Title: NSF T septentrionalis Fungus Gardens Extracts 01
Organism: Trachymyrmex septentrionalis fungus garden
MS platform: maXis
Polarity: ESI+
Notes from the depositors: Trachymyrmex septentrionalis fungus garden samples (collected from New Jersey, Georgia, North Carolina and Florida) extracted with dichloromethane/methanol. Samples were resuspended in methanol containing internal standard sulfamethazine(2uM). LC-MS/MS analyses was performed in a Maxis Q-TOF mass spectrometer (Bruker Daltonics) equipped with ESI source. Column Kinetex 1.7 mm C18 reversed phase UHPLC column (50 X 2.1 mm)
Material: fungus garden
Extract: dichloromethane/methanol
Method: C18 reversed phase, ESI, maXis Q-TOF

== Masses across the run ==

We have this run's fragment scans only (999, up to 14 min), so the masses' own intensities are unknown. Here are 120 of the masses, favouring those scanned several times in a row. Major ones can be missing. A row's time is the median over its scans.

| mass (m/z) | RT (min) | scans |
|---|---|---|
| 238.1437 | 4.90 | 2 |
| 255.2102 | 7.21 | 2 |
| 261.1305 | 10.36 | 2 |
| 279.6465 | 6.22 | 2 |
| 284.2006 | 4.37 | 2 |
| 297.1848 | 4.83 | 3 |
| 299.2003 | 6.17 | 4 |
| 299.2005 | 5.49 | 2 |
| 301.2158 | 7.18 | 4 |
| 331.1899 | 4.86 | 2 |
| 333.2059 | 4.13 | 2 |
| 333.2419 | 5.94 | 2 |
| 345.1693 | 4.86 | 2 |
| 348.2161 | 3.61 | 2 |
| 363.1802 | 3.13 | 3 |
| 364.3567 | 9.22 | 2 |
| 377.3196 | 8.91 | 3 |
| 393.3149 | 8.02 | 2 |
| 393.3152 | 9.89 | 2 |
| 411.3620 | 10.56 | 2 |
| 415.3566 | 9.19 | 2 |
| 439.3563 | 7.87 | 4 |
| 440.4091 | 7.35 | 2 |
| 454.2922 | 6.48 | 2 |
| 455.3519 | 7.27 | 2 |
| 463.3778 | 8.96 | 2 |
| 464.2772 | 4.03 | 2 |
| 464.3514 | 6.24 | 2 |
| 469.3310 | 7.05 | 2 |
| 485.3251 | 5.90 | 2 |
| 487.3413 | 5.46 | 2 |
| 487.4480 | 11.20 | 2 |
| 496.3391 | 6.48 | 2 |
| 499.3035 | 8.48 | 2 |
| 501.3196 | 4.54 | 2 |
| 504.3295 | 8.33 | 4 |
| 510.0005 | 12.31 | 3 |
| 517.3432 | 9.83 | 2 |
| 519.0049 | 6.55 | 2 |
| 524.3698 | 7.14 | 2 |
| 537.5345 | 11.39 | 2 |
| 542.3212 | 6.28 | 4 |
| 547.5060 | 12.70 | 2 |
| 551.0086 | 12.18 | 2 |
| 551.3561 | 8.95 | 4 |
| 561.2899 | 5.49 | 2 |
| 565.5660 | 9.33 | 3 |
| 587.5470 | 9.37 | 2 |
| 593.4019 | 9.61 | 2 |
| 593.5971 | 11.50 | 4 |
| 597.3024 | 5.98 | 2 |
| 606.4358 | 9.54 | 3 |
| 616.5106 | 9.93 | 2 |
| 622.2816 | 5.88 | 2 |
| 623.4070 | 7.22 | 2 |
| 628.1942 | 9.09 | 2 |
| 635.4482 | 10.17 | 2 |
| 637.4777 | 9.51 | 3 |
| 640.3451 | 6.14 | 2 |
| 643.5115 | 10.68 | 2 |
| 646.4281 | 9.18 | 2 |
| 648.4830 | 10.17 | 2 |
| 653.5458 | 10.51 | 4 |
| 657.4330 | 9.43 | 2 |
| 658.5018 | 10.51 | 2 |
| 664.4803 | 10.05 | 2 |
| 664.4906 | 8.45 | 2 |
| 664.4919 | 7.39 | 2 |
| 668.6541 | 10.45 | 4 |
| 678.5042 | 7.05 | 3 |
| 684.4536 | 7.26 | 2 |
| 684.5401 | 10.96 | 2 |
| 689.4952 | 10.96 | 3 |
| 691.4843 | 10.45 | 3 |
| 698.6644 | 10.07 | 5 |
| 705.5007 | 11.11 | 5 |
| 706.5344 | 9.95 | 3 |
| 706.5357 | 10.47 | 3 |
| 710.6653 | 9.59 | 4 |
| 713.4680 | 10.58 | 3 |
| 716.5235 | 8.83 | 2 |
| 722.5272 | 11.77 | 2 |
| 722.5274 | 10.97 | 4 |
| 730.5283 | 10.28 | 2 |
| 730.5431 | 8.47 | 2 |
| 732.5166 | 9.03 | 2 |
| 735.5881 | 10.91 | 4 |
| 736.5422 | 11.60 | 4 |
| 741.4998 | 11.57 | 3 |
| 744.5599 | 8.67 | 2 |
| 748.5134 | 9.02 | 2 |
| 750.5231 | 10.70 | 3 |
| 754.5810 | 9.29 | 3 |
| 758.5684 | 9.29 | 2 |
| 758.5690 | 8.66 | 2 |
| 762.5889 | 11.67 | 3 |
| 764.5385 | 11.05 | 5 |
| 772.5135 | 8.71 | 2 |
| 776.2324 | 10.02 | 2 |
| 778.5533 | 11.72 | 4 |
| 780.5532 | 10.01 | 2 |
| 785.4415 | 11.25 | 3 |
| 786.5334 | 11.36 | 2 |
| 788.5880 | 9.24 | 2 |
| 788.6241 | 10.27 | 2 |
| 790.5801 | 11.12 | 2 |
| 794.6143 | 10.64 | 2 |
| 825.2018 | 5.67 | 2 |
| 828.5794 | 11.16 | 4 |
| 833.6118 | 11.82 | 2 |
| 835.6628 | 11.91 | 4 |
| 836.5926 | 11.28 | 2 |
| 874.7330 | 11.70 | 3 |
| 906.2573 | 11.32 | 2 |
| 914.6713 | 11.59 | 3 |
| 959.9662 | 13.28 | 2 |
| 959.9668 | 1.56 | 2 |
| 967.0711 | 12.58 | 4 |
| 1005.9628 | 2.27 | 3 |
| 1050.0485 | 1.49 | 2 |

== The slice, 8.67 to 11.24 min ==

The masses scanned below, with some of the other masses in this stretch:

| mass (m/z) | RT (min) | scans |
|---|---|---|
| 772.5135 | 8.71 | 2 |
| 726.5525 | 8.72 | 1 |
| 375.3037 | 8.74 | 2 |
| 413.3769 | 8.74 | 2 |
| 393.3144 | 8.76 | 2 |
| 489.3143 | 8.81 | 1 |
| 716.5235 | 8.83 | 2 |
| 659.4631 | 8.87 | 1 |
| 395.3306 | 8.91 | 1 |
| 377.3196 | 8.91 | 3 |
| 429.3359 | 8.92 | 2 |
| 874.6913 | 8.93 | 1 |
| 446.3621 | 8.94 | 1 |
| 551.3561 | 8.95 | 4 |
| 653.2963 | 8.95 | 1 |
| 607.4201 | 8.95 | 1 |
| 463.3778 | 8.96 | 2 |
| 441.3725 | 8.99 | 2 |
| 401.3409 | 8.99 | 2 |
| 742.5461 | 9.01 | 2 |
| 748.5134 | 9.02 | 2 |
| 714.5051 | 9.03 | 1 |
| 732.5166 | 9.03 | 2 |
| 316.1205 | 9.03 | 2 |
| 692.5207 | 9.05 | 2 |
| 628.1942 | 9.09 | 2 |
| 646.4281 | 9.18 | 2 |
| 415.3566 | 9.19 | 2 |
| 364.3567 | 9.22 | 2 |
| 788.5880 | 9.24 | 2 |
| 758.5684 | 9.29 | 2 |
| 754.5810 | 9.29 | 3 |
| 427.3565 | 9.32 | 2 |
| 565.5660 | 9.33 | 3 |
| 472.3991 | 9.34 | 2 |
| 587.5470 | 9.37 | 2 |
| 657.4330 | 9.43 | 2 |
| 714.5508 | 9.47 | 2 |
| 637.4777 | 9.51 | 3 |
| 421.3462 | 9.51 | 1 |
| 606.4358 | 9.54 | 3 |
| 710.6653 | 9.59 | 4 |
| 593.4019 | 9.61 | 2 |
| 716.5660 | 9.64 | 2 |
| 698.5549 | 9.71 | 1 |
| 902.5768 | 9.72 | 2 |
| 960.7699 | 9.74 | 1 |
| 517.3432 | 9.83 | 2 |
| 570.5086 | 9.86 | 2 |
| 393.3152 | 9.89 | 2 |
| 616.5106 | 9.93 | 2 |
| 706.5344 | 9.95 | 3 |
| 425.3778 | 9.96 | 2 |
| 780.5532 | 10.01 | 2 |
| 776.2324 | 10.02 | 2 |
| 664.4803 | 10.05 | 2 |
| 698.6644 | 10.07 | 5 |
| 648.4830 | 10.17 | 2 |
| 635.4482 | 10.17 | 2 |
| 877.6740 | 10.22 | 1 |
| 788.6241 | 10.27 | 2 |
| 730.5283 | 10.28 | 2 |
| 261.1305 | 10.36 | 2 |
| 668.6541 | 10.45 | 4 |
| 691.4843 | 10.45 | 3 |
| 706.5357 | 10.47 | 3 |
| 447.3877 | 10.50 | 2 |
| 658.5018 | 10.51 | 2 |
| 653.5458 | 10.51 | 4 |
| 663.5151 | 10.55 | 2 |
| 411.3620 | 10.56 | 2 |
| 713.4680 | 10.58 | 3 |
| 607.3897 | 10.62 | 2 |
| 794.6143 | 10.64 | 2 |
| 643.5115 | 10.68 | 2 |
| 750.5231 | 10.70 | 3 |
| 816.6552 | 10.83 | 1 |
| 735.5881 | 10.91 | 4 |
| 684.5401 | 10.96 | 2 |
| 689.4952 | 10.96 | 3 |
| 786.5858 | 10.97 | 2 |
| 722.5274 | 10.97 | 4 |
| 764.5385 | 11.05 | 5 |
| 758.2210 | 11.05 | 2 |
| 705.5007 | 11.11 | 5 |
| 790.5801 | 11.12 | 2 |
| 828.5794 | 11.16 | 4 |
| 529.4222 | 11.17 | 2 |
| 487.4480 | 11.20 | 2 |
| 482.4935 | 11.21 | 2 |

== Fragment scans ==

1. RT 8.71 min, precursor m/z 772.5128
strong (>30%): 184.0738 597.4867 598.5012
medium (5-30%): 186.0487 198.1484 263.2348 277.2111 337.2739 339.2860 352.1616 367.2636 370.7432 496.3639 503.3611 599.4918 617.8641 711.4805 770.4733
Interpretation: Probably PS 35:3, C41H74NO10P, as [M+H]+. (p = 0.74).
Peaks:
- m/z 184.0738 C5H15NO4P+
- m/z 198.1484 C11H20NO2+
- m/z 337.2739 C21H37O3+
- m/z 367.2636 C25H35O2+
- m/z 496.3639 C28H50NO6+
- m/z 503.3611 C30H49NO5+•
- m/z 598.5012 C35H68NO6+ loss of C6H7O4P

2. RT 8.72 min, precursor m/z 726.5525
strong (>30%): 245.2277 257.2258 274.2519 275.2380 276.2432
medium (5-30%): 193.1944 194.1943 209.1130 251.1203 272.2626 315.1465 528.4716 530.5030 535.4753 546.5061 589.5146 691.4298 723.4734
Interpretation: Tentatively the lipid HexCer 35:2;O4 (C41H77NO10, [M+H-H2O]+). (p = 0.65).
Peaks:
- m/z 193.1944 C14H25+
- m/z 257.2258 C19H29+
- m/z 274.2519 C19H32N+
- m/z 275.2380 C19H31O+
- m/z 276.2432 C19H32O+•
- m/z 315.1465 C18H21NO4+•
- m/z 530.5030 C36H66O2+•
- m/z 546.5061 C32H68NO5+ loss of C9H8O4

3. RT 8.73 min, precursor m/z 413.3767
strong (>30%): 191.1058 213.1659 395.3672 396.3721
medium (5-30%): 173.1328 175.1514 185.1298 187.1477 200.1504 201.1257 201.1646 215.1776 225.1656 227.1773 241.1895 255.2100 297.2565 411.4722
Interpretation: Composition C29H49O+; not identified further.

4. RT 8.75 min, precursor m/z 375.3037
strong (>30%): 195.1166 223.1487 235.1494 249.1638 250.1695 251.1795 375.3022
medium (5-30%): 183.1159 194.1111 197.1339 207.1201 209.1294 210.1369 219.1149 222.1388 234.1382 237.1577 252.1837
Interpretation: Best ion formula, uncertain: C28H39+. A better scan would help confirm this.

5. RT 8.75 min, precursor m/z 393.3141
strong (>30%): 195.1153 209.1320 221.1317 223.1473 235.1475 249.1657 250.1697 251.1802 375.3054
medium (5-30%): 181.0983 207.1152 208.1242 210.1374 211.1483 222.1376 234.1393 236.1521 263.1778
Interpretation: Best ion formula, uncertain: C28H41O+.

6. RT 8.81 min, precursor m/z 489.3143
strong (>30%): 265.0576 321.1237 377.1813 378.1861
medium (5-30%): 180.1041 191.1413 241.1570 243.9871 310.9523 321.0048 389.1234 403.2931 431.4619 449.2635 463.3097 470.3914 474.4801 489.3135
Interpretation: Best ion formula, uncertain: C29H46O4P+. A better scan would help confirm this. Some main peaks are unassigned, so the spectrum may be mixed.

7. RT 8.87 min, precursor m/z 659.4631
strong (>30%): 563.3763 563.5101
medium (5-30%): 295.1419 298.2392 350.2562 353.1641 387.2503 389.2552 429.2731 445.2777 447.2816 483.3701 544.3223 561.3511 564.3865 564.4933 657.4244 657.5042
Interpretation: Best ion formula, uncertain: C36H68O8P+. Another ion of the same compound would help confirm this.

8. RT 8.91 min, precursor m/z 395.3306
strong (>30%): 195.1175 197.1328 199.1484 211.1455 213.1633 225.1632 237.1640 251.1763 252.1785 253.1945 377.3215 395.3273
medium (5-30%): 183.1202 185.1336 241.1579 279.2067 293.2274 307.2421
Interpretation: Composition C28H43O+; not identified further. (p = 1.00).
Peaks:
- m/z 195.1175 C15H15+
- m/z 197.1328 C15H17+ loss of C13H26O
- m/z 199.1484 C15H19+ loss of C13H24O
- m/z 213.1633 C16H21+ loss of C12H22O
- m/z 225.1632 C17H21+ loss of C11H22O
- m/z 237.1640 C18H21+ loss of C10H22O
- m/z 241.1579 C17H21O+ loss of C11H22
- m/z 253.1945 C19H25+ loss of C9H18O
- m/z 293.2274 C22H29+ loss of C6H14O
- m/z 307.2421 C23H31+ loss of C5H12O
- m/z 377.3215 C28H41+ loss of H2O
- m/z 395.3273 C28H43O+ precursor
Possible structures for C28H42O [M+H]+ (probability):
- CC(C)C(C)C=CC(C)C1CC=C2C3=C(CCC21C)C1(C)CCC(O)CC1=CC3 (0.10)
- other (0.90)

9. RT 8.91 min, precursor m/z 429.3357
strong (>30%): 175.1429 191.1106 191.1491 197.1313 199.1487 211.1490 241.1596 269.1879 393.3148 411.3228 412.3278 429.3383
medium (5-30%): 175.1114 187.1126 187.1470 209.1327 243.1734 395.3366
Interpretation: Composition C28H45O3+; not identified further.

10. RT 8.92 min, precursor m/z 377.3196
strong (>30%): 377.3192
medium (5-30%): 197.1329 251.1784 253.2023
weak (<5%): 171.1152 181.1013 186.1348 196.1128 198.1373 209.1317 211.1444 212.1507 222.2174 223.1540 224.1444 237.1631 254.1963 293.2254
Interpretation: Best ion formula, uncertain: C28H41+.

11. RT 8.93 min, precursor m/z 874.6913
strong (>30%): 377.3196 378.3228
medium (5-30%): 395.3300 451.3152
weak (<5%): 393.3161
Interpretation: Best ion formula, uncertain: C56H92NO6+. (p = 0.53).
Peaks:
- m/z 377.3196 C28H41+
- m/z 393.3161 C28H41O+
- m/z 395.3300 C28H43O+

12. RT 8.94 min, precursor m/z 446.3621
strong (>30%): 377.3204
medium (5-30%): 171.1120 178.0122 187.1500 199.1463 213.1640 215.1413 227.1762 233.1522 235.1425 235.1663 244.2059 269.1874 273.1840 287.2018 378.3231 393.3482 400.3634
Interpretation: Best ion formula, uncertain: C28H48NO3+.

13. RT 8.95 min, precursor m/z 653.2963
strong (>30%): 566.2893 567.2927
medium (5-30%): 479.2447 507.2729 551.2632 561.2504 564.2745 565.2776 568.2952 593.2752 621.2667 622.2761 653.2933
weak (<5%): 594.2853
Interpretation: C37H41N4O7+; most likely C37H40N4O7 as [M+H]+. No structure assigned. (p = 0.95). Class: Tetrapyrroles and derivatives.
Peaks:
- m/z 551.2632 C33H35N4O4+ loss of C4H6O3
- m/z 561.2504 C34H33N4O4+ loss of C3H8O3
- m/z 564.2745 C36H38NO5+ loss of CH3N3O2
- m/z 566.2893 C36H40NO5+ loss of CHN3O2
- m/z 593.2752 C35H37N4O5+ loss of C2H4O2
- m/z 653.2933 C37H41N4O7+ precursor
Possible structures for C37H40N4O7 [M+H]+ (probability):
- C=Cc1c(C)c2cc3nc(c4c5nc(cc6[nH]c(cc1[nH]2)c(C)c6CC)C(C)=C5C(=O)OC4(OC)C(=O)OC)C(CCC(=O)OC)C3C (0.15)
- C=Cc1c(C)c2cc3nc(c(C(=O)C(=O)OC)c4nc(cc5[nH]c(cc1[nH]2)c(C)c5CC)C(C)=C4C(=O)OC)C(CCC(=O)OC)C3C (in silico) (0.05)
- other (0.80)

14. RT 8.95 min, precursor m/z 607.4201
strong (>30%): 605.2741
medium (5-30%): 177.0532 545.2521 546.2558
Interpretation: C35H59O8+; most likely C35H58O8 as [M+H]+. No structure assigned. Some main peaks are unassigned, so the spectrum may be mixed.

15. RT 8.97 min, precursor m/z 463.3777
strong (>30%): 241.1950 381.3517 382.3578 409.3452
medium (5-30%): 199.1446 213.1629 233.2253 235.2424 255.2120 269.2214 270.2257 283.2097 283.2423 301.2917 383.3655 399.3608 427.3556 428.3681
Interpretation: Composition C29H51O4+; not identified further. (p = 0.97).
Peaks:
- m/z 213.1629 C16H21+
- m/z 233.2253 C17H29+
- m/z 235.2424 C17H31+
- m/z 241.1950 C18H25+
- m/z 381.3517 C28H45+
- m/z 383.3655 C28H47+ loss of CH4O4
- m/z 399.3608 C28H47O+ loss of CH2O2 + H2O
- m/z 409.3452 C29H45O+ loss of 3 H2O
- m/z 427.3556 C29H47O2+ loss of 2 H2O

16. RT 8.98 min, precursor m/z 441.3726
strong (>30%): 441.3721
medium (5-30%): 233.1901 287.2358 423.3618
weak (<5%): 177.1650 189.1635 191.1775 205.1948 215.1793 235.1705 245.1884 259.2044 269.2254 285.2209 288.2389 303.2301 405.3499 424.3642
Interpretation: Composition C30H49O2+; not identified further. (p = 1.00). Class: Prenol lipids.
Peaks:
- m/z 189.1635 C14H21+
- m/z 205.1948 C15H25+
- m/z 215.1793 C16H23+
- m/z 233.1901 C16H25O+
- m/z 259.2044 C18H27O+ loss of C12H22O
- m/z 269.2254 C20H29+ loss of C10H20O2
- m/z 285.2209 C20H29O+ loss of C10H20O
- m/z 287.2358 C20H31O+ loss of C10H18O
- m/z 405.3499 C30H45+ loss of 2 H2O
- m/z 423.3618 C30H47O+ loss of H2O
- m/z 441.3721 C30H49O2+ precursor

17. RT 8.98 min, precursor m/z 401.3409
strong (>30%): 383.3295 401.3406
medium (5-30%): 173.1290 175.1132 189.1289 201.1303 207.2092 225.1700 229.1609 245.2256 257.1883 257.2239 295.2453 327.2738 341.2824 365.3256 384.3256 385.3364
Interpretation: Composition C27H45O2+; not identified further.

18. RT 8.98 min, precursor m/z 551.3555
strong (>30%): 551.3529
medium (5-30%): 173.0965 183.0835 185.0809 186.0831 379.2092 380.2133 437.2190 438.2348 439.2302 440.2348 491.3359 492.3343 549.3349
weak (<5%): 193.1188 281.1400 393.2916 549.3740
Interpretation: Best ion formula, uncertain: C29H52NaO8+.

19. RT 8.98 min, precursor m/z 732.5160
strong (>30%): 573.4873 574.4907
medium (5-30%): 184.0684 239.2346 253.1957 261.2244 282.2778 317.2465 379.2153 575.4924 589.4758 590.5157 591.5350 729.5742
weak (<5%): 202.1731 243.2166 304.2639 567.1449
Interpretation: Best ion formula, uncertain: C39H75NO9P+. (p = 0.61).
Peaks:
- m/z 253.1957 C19H25+
- m/z 282.2778 C18H36NO+
- m/z 304.2639 C20H34NO+
- m/z 317.2465 C21H33O2+
- m/z 573.4873 C37H65O4+
- m/z 589.4758 C37H66O3P+
- m/z 590.5157 C37H68NO4+ loss of C2H7O5P
- m/z 591.5350 C38H71O4+ loss of CH4NO5P

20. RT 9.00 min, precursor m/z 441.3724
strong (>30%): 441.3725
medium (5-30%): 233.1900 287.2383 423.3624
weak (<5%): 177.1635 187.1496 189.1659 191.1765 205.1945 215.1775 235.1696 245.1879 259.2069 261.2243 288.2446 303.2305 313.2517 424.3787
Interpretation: Composition C30H49O2+; not identified further. A better scan would help confirm this.

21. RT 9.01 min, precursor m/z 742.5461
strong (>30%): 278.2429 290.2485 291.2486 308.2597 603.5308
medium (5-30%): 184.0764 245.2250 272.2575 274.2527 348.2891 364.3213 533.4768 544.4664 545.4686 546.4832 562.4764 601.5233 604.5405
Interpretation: Best ion formula, uncertain: C41H76NO10+. A better scan would help confirm this. (p = 0.80).
Peaks:
- m/z 184.0764 C12H10NO+
- m/z 245.2250 C18H29+
- m/z 272.2575 C16H34NO2+
- m/z 274.2527 C19H32N+
- m/z 290.2485 C19H32NO+
- m/z 348.2891 C22H38NO2+
- m/z 364.3213 C23H42NO2+
- m/z 533.4768 C31H65O6+
- m/z 545.4686 C39H61O+
- m/z 562.4764 C39H62O2+•
- m/z 604.5405 C39H72O4+•

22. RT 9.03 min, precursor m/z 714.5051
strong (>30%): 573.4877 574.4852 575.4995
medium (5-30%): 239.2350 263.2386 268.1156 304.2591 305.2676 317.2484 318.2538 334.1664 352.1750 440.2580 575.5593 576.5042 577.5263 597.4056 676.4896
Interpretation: C37H74NNaO8P+; most likely C37H74NO8P as [M+Na]+. No structure assigned. (p = 0.81). Class: Glycerophospholipids. Another ion of the same compound would help confirm this.
Peaks:
- m/z 268.1156 C11H19NNaO5+
- m/z 305.2676 C17H37O4+
- m/z 317.2484 C21H33O2+
- m/z 575.4995 C35H68NaO4+ loss of C2H6NO4P

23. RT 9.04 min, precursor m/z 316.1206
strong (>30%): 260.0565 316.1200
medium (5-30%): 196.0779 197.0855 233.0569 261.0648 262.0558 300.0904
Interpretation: Composition C17H19ClN3O+; not identified further. A better scan would help confirm this.

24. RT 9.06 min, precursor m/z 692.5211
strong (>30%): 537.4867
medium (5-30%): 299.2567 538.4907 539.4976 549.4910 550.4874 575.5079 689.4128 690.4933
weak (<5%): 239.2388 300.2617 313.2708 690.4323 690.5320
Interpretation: Comes out with scan 22, and together they fit one molecule, C37H74NO8P, as [M+Na]+ there and [M+H]+ here. So this ion is probably C37H75NO8P+.
Peaks:
- m/z 299.2567 C18H35O3+
- m/z 537.4867 C34H65O4+ loss of C3H10NO4P

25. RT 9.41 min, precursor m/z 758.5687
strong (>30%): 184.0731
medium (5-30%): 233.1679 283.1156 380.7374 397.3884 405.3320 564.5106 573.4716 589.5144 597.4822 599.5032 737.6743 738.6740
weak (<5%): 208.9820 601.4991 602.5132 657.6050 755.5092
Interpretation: Fragments are those of a phosphatidylcholine. Mass fits PC 34:2, C42H80NO8P, as [M+H]+.
Peaks:
- m/z 184.0731 C5H15NO4P+
- m/z 564.5106 C32H71NO4P+ loss of C10H10O4
- m/z 597.4822 C32H70O7P+ loss of C10H11NO
- m/z 599.5032 C39H67O4+
- m/z 602.5132 C38H68NO4+

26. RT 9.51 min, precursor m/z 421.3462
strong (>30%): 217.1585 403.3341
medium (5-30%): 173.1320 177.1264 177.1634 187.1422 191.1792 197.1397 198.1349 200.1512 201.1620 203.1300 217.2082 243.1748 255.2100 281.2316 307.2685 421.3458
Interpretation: Composition C30H45O+; not identified further. (p = 0.96). Class: Prenol lipids.
Peaks:
- m/z 173.1320 C13H17+
- m/z 177.1264 C12H17O+
- m/z 177.1634 C13H21+
- m/z 191.1792 C14H23+
- m/z 217.1585 C15H21O+
- m/z 243.1748 C17H23O+ loss of C13H22
- m/z 255.2100 C19H27+ loss of C11H18O
- m/z 403.3341 C30H43+ loss of H2O

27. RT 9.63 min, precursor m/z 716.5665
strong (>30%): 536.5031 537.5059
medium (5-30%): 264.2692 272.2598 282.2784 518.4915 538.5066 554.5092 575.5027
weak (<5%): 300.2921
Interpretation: C40H78NO9+; most likely C40H77NO9 as [M+H]+. No structure assigned. (p = 0.96). Class: Sphingolipids.
Peaks:
- m/z 264.2692 C18H34N+
- m/z 282.2784 C18H36NO+
- m/z 518.4915 C34H64NO2+ loss of C6H14O7
- m/z 536.5031 C34H66NO3+ loss of C6H12O6
- m/z 575.5027 C37H67O4+

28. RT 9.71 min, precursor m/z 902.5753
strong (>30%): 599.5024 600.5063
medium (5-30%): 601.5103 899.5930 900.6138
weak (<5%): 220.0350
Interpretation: Composition C47H85NO13P+; not identified further. (p = 0.98). Class: Glycerophospholipids.
Peaks:
- m/z 599.5024 C39H67O4+

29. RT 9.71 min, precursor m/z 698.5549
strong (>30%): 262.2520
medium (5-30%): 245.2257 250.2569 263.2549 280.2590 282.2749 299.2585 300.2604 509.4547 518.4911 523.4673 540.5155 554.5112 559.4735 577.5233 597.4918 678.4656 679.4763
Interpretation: C40H76NO8+; most likely C40H75NO8 as [M+H]+. No structure assigned. (p = 0.98). Class: Sphingolipids.
Peaks:
- m/z 245.2257 C18H29+
- m/z 262.2520 C18H32N+
- m/z 299.2585 C18H35O3+
- m/z 509.4547 C32H61O4+ loss of C8H15NO4
- m/z 518.4911 C34H64NO2+ loss of C6H12O6
- m/z 540.5155 C37H66NO+
- m/z 554.5112 C34H68NO4+ loss of C6H8O4

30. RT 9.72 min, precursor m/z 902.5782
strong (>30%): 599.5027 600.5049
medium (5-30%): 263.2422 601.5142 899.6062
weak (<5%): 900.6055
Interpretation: Composition C47H85NO13P+; not identified further. (p = 0.98). Class: Glycerophospholipids.
Peaks:
- m/z 599.5027 C39H67O4+

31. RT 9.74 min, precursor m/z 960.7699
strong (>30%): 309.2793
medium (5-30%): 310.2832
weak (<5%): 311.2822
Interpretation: Likely CCCCCCCCC=CCCCCCCCC(=O)OCCOCCOCCOCCOCCOCCOCCOCCOCCOC(=O)CCCCCCCC=CCCCCCCCC or a close isomer (C54H102O12, [M+NH4]+). (p = 0.74).
Peaks:
- m/z 309.2793 C20H37O2+

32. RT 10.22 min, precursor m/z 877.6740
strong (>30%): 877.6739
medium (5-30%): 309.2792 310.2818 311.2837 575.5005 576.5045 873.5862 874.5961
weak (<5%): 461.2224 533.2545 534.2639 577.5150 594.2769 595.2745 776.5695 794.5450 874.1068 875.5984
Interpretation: Best ion formula, uncertain: C50H94NaO10+.

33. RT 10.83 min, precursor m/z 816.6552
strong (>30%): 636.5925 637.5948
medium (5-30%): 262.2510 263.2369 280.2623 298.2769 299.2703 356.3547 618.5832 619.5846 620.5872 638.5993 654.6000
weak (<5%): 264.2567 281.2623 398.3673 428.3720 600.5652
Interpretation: C46H90NO10+; most likely C46H89NO10 as [M+H]+. No structure assigned. (p = 0.90). Class: Sphingolipids.
Peaks:
- m/z 263.2369 C18H31O+
- m/z 280.2623 C18H34NO+
- m/z 428.3720 C25H50NO4+
- m/z 618.5832 C40H76NO3+ loss of C6H14O7
- m/z 636.5925 C40H78NO4+ loss of C6H12O6
- m/z 654.6000 C40H80NO5+ loss of C6H10O5

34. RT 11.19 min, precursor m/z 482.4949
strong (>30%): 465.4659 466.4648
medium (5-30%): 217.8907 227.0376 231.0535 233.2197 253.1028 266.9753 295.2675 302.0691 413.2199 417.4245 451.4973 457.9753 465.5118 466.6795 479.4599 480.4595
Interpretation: Best ion formula, uncertain: C31H64NO2+. A better scan would help confirm this. Some main peaks are unassigned, so the spectrum may be mixed.

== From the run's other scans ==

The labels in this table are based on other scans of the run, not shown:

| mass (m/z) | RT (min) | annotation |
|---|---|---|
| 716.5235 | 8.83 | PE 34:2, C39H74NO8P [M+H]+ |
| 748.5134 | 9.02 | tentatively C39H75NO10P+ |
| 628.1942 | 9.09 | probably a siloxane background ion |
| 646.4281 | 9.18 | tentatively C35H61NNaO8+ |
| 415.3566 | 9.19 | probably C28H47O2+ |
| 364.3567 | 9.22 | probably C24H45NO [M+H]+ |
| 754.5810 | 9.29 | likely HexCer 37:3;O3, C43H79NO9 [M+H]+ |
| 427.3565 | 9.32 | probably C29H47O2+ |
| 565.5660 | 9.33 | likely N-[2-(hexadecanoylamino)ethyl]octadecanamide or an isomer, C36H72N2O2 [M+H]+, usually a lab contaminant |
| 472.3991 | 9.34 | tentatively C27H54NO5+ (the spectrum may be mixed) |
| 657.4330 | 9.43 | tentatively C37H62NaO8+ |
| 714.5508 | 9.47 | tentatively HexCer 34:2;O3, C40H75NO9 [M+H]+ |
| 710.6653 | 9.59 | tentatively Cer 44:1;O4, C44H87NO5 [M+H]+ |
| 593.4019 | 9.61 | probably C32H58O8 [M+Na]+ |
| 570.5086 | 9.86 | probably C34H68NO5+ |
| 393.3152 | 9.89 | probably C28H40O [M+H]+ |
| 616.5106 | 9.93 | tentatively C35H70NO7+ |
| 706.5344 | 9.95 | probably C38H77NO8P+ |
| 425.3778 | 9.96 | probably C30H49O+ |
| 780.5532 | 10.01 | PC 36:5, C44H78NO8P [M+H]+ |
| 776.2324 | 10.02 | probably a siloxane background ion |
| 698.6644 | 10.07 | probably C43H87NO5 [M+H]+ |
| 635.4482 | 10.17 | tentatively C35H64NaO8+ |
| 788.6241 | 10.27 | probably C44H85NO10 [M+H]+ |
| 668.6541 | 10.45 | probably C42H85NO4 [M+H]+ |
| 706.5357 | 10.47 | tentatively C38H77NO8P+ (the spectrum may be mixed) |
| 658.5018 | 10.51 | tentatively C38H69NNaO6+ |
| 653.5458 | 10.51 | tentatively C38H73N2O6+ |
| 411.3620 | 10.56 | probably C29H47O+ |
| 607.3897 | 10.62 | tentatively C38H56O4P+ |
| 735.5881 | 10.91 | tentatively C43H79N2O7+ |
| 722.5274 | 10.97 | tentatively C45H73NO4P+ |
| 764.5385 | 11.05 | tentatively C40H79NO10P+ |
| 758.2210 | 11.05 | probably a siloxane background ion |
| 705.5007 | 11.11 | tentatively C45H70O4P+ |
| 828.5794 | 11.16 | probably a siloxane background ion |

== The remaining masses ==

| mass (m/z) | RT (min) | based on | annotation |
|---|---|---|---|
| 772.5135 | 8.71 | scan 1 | likely PS 35:3, C41H74NO10P [M+H]+ |
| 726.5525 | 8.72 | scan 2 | tentatively HexCer 35:2;O4, C41H77NO10 [M+H-H2O]+ |
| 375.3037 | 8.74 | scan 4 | tentatively C28H39+ |
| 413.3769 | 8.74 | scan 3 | probably C29H49O+ |
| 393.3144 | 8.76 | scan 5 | tentatively C28H41O+ |
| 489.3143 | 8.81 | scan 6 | tentatively C29H46O4P+ (the spectrum may be mixed) |
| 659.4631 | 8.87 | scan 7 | tentatively C36H68O8P+ |
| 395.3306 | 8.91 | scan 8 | C28H43O+ |
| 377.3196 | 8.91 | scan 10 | tentatively C28H41+ |
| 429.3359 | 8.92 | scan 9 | probably C28H45O3+ |
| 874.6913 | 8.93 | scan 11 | tentatively C56H92NO6+ |
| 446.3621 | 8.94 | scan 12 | tentatively C28H48NO3+ |
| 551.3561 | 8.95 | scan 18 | tentatively C29H52NaO8+ |
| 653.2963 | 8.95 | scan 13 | probably C37H40N4O7 [M+H]+ |
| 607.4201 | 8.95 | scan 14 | probably C35H58O8 [M+H]+ (the spectrum may be mixed) |
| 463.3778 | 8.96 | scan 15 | C29H51O4+ |
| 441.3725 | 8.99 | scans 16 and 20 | C30H49O2+ |
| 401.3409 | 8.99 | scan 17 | probably C27H45O2+ |
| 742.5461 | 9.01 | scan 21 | tentatively C41H76NO10+ |
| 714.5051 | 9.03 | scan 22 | probably C37H74NO8P [M+Na]+ |
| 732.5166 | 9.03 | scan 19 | tentatively C39H75NO9P+ |
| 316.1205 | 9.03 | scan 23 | probably C17H19ClN3O+ |
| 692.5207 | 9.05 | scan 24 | C37H75NO8P+ |
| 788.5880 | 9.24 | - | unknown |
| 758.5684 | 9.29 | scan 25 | PC 34:2, C42H80NO8P [M+H]+ |
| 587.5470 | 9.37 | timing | probably [M+Na]+ of the molecule that gives 565.5660 (likely N-[2-(hexadecanoylamino)ethyl]octadecanamide or an isomer), usually a lab contaminant |
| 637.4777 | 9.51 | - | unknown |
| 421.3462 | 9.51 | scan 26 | C30H45O+ |
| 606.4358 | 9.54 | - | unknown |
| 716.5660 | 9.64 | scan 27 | probably C40H77NO9 [M+H]+ |
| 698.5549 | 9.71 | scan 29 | probably C40H75NO8 [M+H]+ |
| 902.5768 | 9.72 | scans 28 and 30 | C47H85NO13P+ |
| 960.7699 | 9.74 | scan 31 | likely CCCCCCCCC=CCCCCCCCC(=O)OCCOCCOCCOCCOCCOCCOCCOCCOCCOC(=O)CCCCCCCC=CCCCCCCCC or an isomer, C54H102O12 [M+NH4]+, usually a lab contaminant |
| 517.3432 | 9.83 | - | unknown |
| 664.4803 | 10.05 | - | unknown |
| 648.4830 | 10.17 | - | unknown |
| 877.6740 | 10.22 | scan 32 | tentatively C50H94NaO10+ |
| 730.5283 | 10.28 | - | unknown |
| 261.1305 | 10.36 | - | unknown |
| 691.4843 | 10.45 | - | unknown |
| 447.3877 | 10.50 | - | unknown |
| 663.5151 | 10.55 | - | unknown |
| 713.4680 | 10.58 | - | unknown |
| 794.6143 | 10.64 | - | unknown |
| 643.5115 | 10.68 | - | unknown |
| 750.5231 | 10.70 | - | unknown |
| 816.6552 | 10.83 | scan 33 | probably C46H89NO10 [M+H]+ |
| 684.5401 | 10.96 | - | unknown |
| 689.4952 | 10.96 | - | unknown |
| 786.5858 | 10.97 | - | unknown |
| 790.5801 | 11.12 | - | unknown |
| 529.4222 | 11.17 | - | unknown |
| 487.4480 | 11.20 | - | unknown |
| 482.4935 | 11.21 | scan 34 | tentatively C31H64NO2+ (the spectrum may be mixed) |

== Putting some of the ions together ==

- At 9.33 min, 2 masses probably come from one molecule, likely N-[2-(hexadecanoylamino)ethyl]octadecanamide or an isomer (C36H72N2O2), usually a lab contaminant: 565.5660 [M+H]+ and 587.5470 [M+Na]+.